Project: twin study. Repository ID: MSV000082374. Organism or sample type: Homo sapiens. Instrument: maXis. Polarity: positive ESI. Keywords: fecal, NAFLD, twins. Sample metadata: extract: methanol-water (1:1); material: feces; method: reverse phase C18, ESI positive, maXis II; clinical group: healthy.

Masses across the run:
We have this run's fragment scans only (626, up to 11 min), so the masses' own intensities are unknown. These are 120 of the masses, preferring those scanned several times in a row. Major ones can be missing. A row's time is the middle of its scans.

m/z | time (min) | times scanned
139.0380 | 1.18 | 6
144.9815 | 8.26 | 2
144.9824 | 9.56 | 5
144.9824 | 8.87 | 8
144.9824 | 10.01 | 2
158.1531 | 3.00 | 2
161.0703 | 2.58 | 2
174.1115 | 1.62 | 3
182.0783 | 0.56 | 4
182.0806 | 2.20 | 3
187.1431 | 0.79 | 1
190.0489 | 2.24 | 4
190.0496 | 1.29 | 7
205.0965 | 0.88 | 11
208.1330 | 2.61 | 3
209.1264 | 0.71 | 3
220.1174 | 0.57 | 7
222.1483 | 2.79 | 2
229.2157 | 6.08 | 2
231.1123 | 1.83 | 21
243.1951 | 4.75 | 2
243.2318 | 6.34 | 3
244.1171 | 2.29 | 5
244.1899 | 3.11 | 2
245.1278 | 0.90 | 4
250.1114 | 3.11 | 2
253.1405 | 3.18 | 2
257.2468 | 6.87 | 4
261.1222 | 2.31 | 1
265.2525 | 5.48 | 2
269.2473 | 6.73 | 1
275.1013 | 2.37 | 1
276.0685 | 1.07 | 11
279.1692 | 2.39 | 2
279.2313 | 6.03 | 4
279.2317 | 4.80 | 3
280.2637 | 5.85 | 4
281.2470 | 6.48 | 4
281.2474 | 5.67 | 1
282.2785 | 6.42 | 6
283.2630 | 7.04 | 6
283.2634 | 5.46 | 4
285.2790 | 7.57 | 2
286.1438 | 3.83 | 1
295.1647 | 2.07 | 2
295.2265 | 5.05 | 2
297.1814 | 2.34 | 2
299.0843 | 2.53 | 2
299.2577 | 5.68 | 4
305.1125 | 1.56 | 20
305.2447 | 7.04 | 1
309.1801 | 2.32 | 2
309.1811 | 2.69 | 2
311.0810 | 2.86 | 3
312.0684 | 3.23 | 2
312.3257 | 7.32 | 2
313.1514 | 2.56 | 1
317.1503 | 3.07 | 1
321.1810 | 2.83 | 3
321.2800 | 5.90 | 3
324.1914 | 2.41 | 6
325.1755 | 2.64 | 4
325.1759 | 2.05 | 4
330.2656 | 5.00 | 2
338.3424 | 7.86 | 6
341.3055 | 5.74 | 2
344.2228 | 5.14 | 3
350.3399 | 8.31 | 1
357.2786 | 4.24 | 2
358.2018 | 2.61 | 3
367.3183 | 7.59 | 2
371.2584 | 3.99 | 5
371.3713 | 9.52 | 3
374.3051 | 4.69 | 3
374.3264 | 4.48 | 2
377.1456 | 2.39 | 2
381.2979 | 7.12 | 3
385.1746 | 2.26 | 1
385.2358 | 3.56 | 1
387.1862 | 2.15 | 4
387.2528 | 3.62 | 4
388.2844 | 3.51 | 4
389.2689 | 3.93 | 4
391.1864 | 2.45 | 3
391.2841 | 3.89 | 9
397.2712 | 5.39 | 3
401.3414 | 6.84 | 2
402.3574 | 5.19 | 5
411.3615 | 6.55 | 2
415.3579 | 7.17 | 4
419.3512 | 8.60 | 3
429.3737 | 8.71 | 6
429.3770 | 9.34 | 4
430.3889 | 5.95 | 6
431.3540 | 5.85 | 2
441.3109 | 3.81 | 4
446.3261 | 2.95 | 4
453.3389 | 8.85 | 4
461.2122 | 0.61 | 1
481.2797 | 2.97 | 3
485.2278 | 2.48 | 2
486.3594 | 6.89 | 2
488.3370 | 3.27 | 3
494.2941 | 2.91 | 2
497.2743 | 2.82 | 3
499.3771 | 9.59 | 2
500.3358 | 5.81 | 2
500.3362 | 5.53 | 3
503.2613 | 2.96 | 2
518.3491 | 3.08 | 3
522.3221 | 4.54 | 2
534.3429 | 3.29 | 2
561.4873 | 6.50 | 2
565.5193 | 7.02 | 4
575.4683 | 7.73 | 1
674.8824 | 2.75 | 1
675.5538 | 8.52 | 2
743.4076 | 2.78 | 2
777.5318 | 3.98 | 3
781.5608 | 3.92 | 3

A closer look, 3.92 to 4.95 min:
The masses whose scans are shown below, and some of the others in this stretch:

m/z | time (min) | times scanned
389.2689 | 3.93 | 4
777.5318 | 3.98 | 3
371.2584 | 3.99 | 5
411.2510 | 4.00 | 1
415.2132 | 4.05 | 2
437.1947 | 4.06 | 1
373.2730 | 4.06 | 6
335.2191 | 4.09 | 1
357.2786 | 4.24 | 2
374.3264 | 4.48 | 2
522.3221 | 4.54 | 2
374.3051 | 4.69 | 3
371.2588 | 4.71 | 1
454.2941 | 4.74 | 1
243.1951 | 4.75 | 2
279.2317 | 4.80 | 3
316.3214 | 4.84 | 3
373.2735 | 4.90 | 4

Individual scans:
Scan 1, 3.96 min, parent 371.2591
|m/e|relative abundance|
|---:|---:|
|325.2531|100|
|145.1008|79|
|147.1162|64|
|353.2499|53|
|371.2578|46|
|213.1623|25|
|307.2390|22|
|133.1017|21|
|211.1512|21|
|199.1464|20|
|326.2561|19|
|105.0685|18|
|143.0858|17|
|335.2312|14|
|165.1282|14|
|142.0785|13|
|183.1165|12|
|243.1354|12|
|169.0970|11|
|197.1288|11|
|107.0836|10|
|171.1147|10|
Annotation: Composition C24H35O3+; not identified further. This scan alone may not settle the call.

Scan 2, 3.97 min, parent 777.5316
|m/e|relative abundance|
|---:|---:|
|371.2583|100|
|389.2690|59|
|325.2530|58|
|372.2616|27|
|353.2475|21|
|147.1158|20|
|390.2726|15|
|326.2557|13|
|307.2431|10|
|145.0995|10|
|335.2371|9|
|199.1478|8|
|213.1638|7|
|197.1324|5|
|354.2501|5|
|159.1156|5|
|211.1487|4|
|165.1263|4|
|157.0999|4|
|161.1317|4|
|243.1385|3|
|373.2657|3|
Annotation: Composition C48H73O8+; not identified further. (p = 1.00).
Peak assignments:
  145.0995 C11H13+
  147.1158 C11H15+
  159.1156 C12H15+
  165.1263 C11H17O+
  197.1324 C15H17+
  199.1478 C15H19+
  213.1638 C16H21+
  325.2530 C23H33O+
  335.2371 C24H31O+
  353.2475 C24H33O2+
  371.2583 C24H35O3+
  389.2690 C24H37O4+

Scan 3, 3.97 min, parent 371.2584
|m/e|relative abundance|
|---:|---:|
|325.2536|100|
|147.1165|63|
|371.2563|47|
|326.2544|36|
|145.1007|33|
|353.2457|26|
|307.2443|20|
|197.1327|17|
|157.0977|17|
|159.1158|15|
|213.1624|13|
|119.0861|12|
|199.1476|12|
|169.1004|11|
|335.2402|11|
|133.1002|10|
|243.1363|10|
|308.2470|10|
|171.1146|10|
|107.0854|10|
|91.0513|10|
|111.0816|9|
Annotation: Composition C24H35O3+; not identified further. (p = 1.00).
Peak assignments:
  107.0854 C8H11+
  133.1002 C10H13+
  145.1007 C11H13+
  147.1165 C11H15+
  159.1158 C12H15+
  169.1004 C13H13+
  197.1327 C15H17+
  199.1476 C15H19+
  213.1624 C16H21+
  243.1363 C16H19O2+
  308.2470 C23H32+•
  353.2457 C24H33O2+
  371.2563 C24H35O3+ precursor
Structure candidates for C24H34O3 [M+H]+, most likely first:
  0.10 CC(CCC(=O)O)C1CCC2C3C=CC4C=CCCC4(C)C3CC(=O)C12C (in silico)
  0.04 3-Oxo-5beta-chola-8(14),11-dien-24-oic Acid, CC(CCC(=O)O)C1CCC2=C3CCC4CC(=O)CCC4(C)C3C=CC21C
  0.86 none of these

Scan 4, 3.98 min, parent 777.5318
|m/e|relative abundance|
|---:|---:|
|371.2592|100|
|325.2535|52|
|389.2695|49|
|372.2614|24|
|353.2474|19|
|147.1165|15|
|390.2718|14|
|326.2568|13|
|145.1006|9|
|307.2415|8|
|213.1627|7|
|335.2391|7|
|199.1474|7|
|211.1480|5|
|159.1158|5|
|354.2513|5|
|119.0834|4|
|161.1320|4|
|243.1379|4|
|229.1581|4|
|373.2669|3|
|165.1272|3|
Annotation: Composition C48H73O8+; not identified further.

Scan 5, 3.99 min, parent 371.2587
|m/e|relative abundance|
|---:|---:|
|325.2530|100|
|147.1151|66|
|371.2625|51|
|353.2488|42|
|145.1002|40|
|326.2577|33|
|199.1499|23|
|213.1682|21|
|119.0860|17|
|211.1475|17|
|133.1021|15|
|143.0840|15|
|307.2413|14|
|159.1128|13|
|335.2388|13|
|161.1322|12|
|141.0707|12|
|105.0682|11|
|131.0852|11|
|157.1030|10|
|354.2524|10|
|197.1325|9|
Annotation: Mass differences fit CH2O2 to 325.2530, CH2O2 + H2O to 307.2413. Fragments with one fitting formula: 161.1322 C12H17+, 145.1002 C11H13+, 143.0840 C11H11+, 131.0852 C10H11+. No formula scored well. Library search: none.

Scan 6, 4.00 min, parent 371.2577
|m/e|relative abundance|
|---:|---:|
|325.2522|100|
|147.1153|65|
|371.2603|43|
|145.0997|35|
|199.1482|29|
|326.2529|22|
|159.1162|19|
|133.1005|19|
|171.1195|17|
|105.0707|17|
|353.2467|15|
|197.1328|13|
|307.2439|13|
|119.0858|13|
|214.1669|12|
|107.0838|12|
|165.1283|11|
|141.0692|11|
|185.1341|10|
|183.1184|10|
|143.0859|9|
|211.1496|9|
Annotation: Composition C24H35O3+; not identified further. (p = 1.00). Likely class: Steroids and steroid derivatives.
Peak assignments:
  119.0858 C9H11+
  133.1005 C10H13+
  141.0692 C11H9+
  143.0859 C11H11+
  145.0997 C11H13+
  147.1153 C11H15+
  159.1162 C12H15+
  197.1328 C15H17+
  199.1482 C15H19+
  325.2522 C23H33O+
  353.2467 C24H33O2+
  371.2603 C24H35O3+ precursor
Structure candidates for C24H34O3 [M+H]+, most likely first:
  0.10 CC(CCC(=O)O)C1CCC2C3C=CC4C=CCCC4(C)C3CC(=O)C12C (in silico)
  0.04 3-Oxo-5beta-chola-8(14),11-dien-24-oic Acid, CC(CCC(=O)O)C1CCC2=C3CCC4CC(=O)CCC4(C)C3C=CC21C
  0.86 none of these

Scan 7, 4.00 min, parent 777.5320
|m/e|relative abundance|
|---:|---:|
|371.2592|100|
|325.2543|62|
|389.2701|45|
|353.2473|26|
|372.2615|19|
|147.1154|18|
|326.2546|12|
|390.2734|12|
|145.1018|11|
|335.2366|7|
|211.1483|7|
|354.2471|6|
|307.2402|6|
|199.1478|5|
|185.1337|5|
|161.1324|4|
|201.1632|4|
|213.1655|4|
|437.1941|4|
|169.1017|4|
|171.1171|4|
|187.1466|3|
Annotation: Tentative composition C48H73O8+. Another ion of the same compound would help confirm this.

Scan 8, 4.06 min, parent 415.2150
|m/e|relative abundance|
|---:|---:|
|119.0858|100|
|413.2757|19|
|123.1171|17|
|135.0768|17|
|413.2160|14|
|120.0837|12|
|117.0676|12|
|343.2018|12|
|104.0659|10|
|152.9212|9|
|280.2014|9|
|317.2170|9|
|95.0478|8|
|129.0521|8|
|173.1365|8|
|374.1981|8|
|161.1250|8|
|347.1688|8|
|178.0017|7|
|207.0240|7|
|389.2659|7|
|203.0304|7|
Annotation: Fragments with one fitting formula: 123.1171 C9H15+, 119.0858 C9H11+. No formula scored well. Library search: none.

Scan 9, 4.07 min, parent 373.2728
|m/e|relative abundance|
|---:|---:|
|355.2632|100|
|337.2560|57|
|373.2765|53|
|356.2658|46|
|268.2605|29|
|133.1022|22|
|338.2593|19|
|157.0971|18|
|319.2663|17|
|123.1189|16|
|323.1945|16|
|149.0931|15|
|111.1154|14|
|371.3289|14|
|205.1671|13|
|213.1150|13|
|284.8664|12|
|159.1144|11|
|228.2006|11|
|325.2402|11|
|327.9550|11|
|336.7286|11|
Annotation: Fragments with one fitting formula: 111.1154 C8H15+. No formula scored well. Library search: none.

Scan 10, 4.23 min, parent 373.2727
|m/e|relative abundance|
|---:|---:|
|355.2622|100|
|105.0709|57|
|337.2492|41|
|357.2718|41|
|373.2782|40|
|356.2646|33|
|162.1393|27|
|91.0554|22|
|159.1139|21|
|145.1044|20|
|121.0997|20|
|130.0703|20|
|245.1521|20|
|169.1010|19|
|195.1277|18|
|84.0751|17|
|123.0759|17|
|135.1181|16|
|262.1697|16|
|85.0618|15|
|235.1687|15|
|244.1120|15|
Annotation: Composition C24H37O3+; not identified further.

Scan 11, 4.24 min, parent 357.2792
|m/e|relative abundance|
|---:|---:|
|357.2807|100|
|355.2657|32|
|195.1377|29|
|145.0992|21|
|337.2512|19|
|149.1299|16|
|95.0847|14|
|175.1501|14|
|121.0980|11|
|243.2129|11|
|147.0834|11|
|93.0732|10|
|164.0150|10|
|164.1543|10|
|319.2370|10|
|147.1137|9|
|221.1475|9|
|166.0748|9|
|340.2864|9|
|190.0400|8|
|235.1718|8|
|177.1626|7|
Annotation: Fragments with one fitting formula: 95.0847 C7H11+. No formula scored well. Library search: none.

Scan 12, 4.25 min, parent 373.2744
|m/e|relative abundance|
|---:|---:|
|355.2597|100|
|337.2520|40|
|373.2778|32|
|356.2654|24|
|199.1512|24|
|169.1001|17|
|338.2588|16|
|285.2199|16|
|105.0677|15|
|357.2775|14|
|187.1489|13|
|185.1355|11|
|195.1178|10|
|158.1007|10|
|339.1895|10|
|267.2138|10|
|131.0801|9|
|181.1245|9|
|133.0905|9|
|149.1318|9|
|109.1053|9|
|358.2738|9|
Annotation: Composition C24H37O3+; not identified further. (p = 0.97).
Peak assignments:
  149.1318 C11H17+
  169.1001 C13H13+
  285.2199 C20H29O+
  337.2520 C24H33O+
  338.2588 C24H34O+•
  355.2597 C24H35O2+

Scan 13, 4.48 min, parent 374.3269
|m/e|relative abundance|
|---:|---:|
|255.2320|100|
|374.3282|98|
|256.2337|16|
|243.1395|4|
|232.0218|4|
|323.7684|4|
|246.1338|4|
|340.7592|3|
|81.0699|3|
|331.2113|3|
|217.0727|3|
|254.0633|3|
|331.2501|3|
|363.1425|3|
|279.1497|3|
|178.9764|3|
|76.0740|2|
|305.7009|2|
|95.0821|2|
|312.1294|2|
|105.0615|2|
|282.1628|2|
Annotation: Formula candidates: C21H44NO4+, score 0.15. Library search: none.

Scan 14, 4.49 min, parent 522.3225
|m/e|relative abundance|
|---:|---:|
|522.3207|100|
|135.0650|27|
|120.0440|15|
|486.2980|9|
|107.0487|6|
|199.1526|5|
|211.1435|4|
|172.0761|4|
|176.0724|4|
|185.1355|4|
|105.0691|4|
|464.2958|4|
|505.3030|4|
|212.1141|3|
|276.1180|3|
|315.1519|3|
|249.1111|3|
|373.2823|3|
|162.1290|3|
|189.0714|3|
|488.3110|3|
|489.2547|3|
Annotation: Mass differences fit 2 H2O to 486.2980. Fragments with one fitting formula: 105.0691 C8H9+. No formula scored well. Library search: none.

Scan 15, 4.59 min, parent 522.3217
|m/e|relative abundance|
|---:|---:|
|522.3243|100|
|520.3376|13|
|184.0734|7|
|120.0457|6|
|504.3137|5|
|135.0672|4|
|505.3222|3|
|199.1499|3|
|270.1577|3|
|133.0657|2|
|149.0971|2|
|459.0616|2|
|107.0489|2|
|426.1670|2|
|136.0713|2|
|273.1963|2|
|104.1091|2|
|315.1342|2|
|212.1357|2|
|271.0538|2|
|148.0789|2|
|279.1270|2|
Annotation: Fragments with one fitting formula: 107.0489 C7H7O+. No formula scored well. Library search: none.

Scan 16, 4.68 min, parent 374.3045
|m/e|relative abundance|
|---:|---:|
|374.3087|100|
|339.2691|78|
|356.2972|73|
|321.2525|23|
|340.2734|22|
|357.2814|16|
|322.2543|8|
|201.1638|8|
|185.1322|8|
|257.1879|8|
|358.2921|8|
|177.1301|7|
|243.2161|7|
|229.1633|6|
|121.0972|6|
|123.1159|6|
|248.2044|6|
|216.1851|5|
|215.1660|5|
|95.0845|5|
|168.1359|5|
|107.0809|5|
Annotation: Fragments with one fitting formula: 123.1159 C9H15+, 107.0809 C3H11N2O2+, 95.0845 C7H11+. No formula scored well. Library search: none.

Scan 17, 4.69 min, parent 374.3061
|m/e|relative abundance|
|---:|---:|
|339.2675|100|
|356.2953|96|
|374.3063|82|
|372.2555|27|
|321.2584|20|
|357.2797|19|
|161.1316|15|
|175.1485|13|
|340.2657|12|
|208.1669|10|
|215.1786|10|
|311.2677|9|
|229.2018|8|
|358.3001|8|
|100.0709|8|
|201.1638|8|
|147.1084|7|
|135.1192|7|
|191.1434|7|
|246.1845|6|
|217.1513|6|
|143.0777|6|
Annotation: Ion C24H40NO2+, likely [M+H]+ of C24H39NO2; structure open. (p = 0.76).
Peak assignments:
  161.1316 C12H17+
  201.1638 C15H21+
  215.1786 C16H23+
  246.1845 C16H24NO+
  339.2675 C24H35O+
  356.2953 C24H38NO+
  374.3063 C24H40NO2+ precursor
Structure candidates, most likely first:
  0.16 CC(CCC(N)=O)C1CCC2C3CC=C4CC(O)CCC4(C)C3CCC12C as [M+H]+
  0.13 CC(CCC(N)=O)C1CCC2C3CCC4CC(O)CCC4(C)C3CC(O)C12C as [M+H-H2O]+
  0.13 CC(CCC(=O)O)C1CCC2C3CCC4CC(N)CCC4(C)C3CC(O)C12C as [M+H-H2O]+
  0.12 CC(CCC(N)=O)C1CCC2C3=CCC4CC(O)CCC4(C)C3CCC21C as [M+H]+
  0.46 none of these

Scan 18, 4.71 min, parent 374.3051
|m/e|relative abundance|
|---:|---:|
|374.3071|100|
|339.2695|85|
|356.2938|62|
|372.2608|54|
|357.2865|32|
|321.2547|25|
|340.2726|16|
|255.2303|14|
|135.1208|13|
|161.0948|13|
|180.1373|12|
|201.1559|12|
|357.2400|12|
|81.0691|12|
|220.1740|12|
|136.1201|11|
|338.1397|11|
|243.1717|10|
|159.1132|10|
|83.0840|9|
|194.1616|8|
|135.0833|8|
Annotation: Mass differences fit H2O to 356.2938. Fragments with one fitting formula: 81.0691 C6H9+. No formula scored well. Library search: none.

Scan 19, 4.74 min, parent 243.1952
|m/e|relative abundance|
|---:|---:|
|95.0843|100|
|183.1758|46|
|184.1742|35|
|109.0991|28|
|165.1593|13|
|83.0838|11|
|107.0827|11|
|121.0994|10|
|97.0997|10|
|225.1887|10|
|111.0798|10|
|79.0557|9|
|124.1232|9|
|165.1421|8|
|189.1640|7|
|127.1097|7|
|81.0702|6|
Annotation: Composition C14H27O3+; not identified further. This scan alone may not settle the call.

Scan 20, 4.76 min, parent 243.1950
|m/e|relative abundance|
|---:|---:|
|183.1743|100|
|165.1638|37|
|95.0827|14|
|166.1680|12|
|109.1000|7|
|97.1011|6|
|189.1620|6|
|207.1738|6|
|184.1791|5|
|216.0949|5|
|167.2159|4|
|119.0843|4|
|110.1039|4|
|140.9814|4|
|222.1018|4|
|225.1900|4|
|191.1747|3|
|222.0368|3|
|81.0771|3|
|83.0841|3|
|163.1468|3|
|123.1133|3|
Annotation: Composition C14H27O3+; not identified further. (p = 1.00).
Peak assignments:
  97.1011 C7H13+
  109.1000 C8H13+
  165.1638 C12H21+
  183.1743 C12H23O+
  189.1620 C14H21+
  207.1738 C14H23O+

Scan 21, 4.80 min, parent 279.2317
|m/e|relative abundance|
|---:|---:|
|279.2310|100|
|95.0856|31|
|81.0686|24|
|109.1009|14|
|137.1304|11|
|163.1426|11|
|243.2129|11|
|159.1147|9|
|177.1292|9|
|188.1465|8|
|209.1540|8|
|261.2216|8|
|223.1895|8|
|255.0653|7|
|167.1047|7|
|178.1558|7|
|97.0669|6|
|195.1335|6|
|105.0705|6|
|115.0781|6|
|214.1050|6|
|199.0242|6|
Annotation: Composition C18H31O2+; not identified further.

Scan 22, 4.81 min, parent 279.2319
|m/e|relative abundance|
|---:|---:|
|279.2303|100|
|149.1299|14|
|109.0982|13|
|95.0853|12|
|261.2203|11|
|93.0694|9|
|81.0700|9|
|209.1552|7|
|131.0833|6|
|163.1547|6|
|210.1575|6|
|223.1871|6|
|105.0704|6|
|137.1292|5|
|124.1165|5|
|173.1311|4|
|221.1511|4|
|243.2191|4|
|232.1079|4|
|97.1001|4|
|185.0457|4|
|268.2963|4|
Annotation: Mass differences fit H2O to 261.2203. Fragments with one fitting formula: 105.0704 C8H9+, 97.1001 C7H13+, 95.0853 C7H11+, 93.0694 C7H9+, 81.0700 C6H9+. No formula scored well. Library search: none.

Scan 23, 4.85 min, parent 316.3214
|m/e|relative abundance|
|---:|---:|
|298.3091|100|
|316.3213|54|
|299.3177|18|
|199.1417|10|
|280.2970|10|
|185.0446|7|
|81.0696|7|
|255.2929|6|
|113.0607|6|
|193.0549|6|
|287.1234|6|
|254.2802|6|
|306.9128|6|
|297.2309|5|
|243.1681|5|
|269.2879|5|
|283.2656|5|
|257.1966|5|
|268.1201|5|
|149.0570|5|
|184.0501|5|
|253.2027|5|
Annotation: Ion C19H42NO2+, likely [M+H]+ of C19H41NO2; structure open. (p = 0.74).
Peak assignments:
  81.0696 C6H9+
  280.2970 C19H38N+
  298.3091 C19H40NO+
  316.3213 C19H42NO2+ precursor

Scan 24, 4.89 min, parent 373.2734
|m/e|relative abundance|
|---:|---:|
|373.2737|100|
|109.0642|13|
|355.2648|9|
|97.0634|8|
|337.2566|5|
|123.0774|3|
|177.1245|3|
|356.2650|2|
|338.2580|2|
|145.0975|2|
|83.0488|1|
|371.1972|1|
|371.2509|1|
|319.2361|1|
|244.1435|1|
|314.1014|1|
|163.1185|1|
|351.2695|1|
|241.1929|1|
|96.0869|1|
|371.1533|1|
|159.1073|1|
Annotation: Composition C24H37O3+; not identified further.

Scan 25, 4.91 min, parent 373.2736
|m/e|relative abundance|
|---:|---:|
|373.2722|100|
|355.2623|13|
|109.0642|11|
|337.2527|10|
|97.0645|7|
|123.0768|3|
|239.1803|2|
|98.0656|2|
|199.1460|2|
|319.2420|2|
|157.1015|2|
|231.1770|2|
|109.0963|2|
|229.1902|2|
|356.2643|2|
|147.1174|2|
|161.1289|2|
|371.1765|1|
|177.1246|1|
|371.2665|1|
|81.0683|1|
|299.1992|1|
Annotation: Composition C24H37O3+; not identified further. (p = 1.00).
Peak assignments:
  97.0645 C6H9O+
  109.0642 C7H9O+
  199.1460 C15H19+
  299.1992 C20H27O2+
  319.2420 C24H31+
  337.2527 C24H33O+
  355.2623 C24H35O2+

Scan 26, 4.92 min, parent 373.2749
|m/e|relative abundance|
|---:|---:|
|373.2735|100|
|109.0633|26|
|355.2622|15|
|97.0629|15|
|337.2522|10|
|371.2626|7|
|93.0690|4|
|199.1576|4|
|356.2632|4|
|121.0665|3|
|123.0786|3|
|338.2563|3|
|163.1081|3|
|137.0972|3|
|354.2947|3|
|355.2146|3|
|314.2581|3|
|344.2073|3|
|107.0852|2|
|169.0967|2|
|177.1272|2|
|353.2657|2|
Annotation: Tentative composition C24H37O3+. (p = 0.55). Likely class: Steroids and steroid derivatives.
Peak assignments:
  93.0690 C7H9+
  107.0852 C8H11+
  109.0633 C7H9O+
  177.1272 C12H17O+
  314.2581 C22H34O+•
  337.2522 C24H33O+
  355.2622 C24H35O2+
  373.2735 C24H37O3+ precursor

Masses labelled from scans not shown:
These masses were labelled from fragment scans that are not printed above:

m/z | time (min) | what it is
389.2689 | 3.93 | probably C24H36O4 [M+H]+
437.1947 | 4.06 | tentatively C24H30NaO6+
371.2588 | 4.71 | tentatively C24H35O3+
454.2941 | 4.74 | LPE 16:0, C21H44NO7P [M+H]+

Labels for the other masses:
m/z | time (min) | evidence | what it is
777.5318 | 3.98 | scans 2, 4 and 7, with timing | probably [2M+H]+ of the molecule that gives 389.2689 (C24H36O4)
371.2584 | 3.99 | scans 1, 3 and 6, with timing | probably [M+H-H2O]+ of the molecule that gives 389.2689 (C24H36O4)
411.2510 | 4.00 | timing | probably [M+Na]+ of the molecule that gives 389.2689 (C24H36O4)
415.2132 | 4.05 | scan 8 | unknown
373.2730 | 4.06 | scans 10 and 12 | probably C24H37O3+
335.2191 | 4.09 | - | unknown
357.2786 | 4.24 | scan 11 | unknown
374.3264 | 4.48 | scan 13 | unknown
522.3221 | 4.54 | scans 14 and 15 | unknown
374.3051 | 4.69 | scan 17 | probably C24H39NO2 [M+H]+
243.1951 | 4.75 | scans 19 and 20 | probably C14H27O3+
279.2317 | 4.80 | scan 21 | probably C18H31O2+
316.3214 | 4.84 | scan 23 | probably C19H41NO2 [M+H]+
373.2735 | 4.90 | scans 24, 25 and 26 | probably C24H37O3+

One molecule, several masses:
- At 3.93 min, 4 masses probably come from one molecule, C24H36O4: 389.2689 [M+H]+, 411.2510 [M+Na]+, 371.2584 [M+H-H2O]+ and 777.5318 [2M+H]+.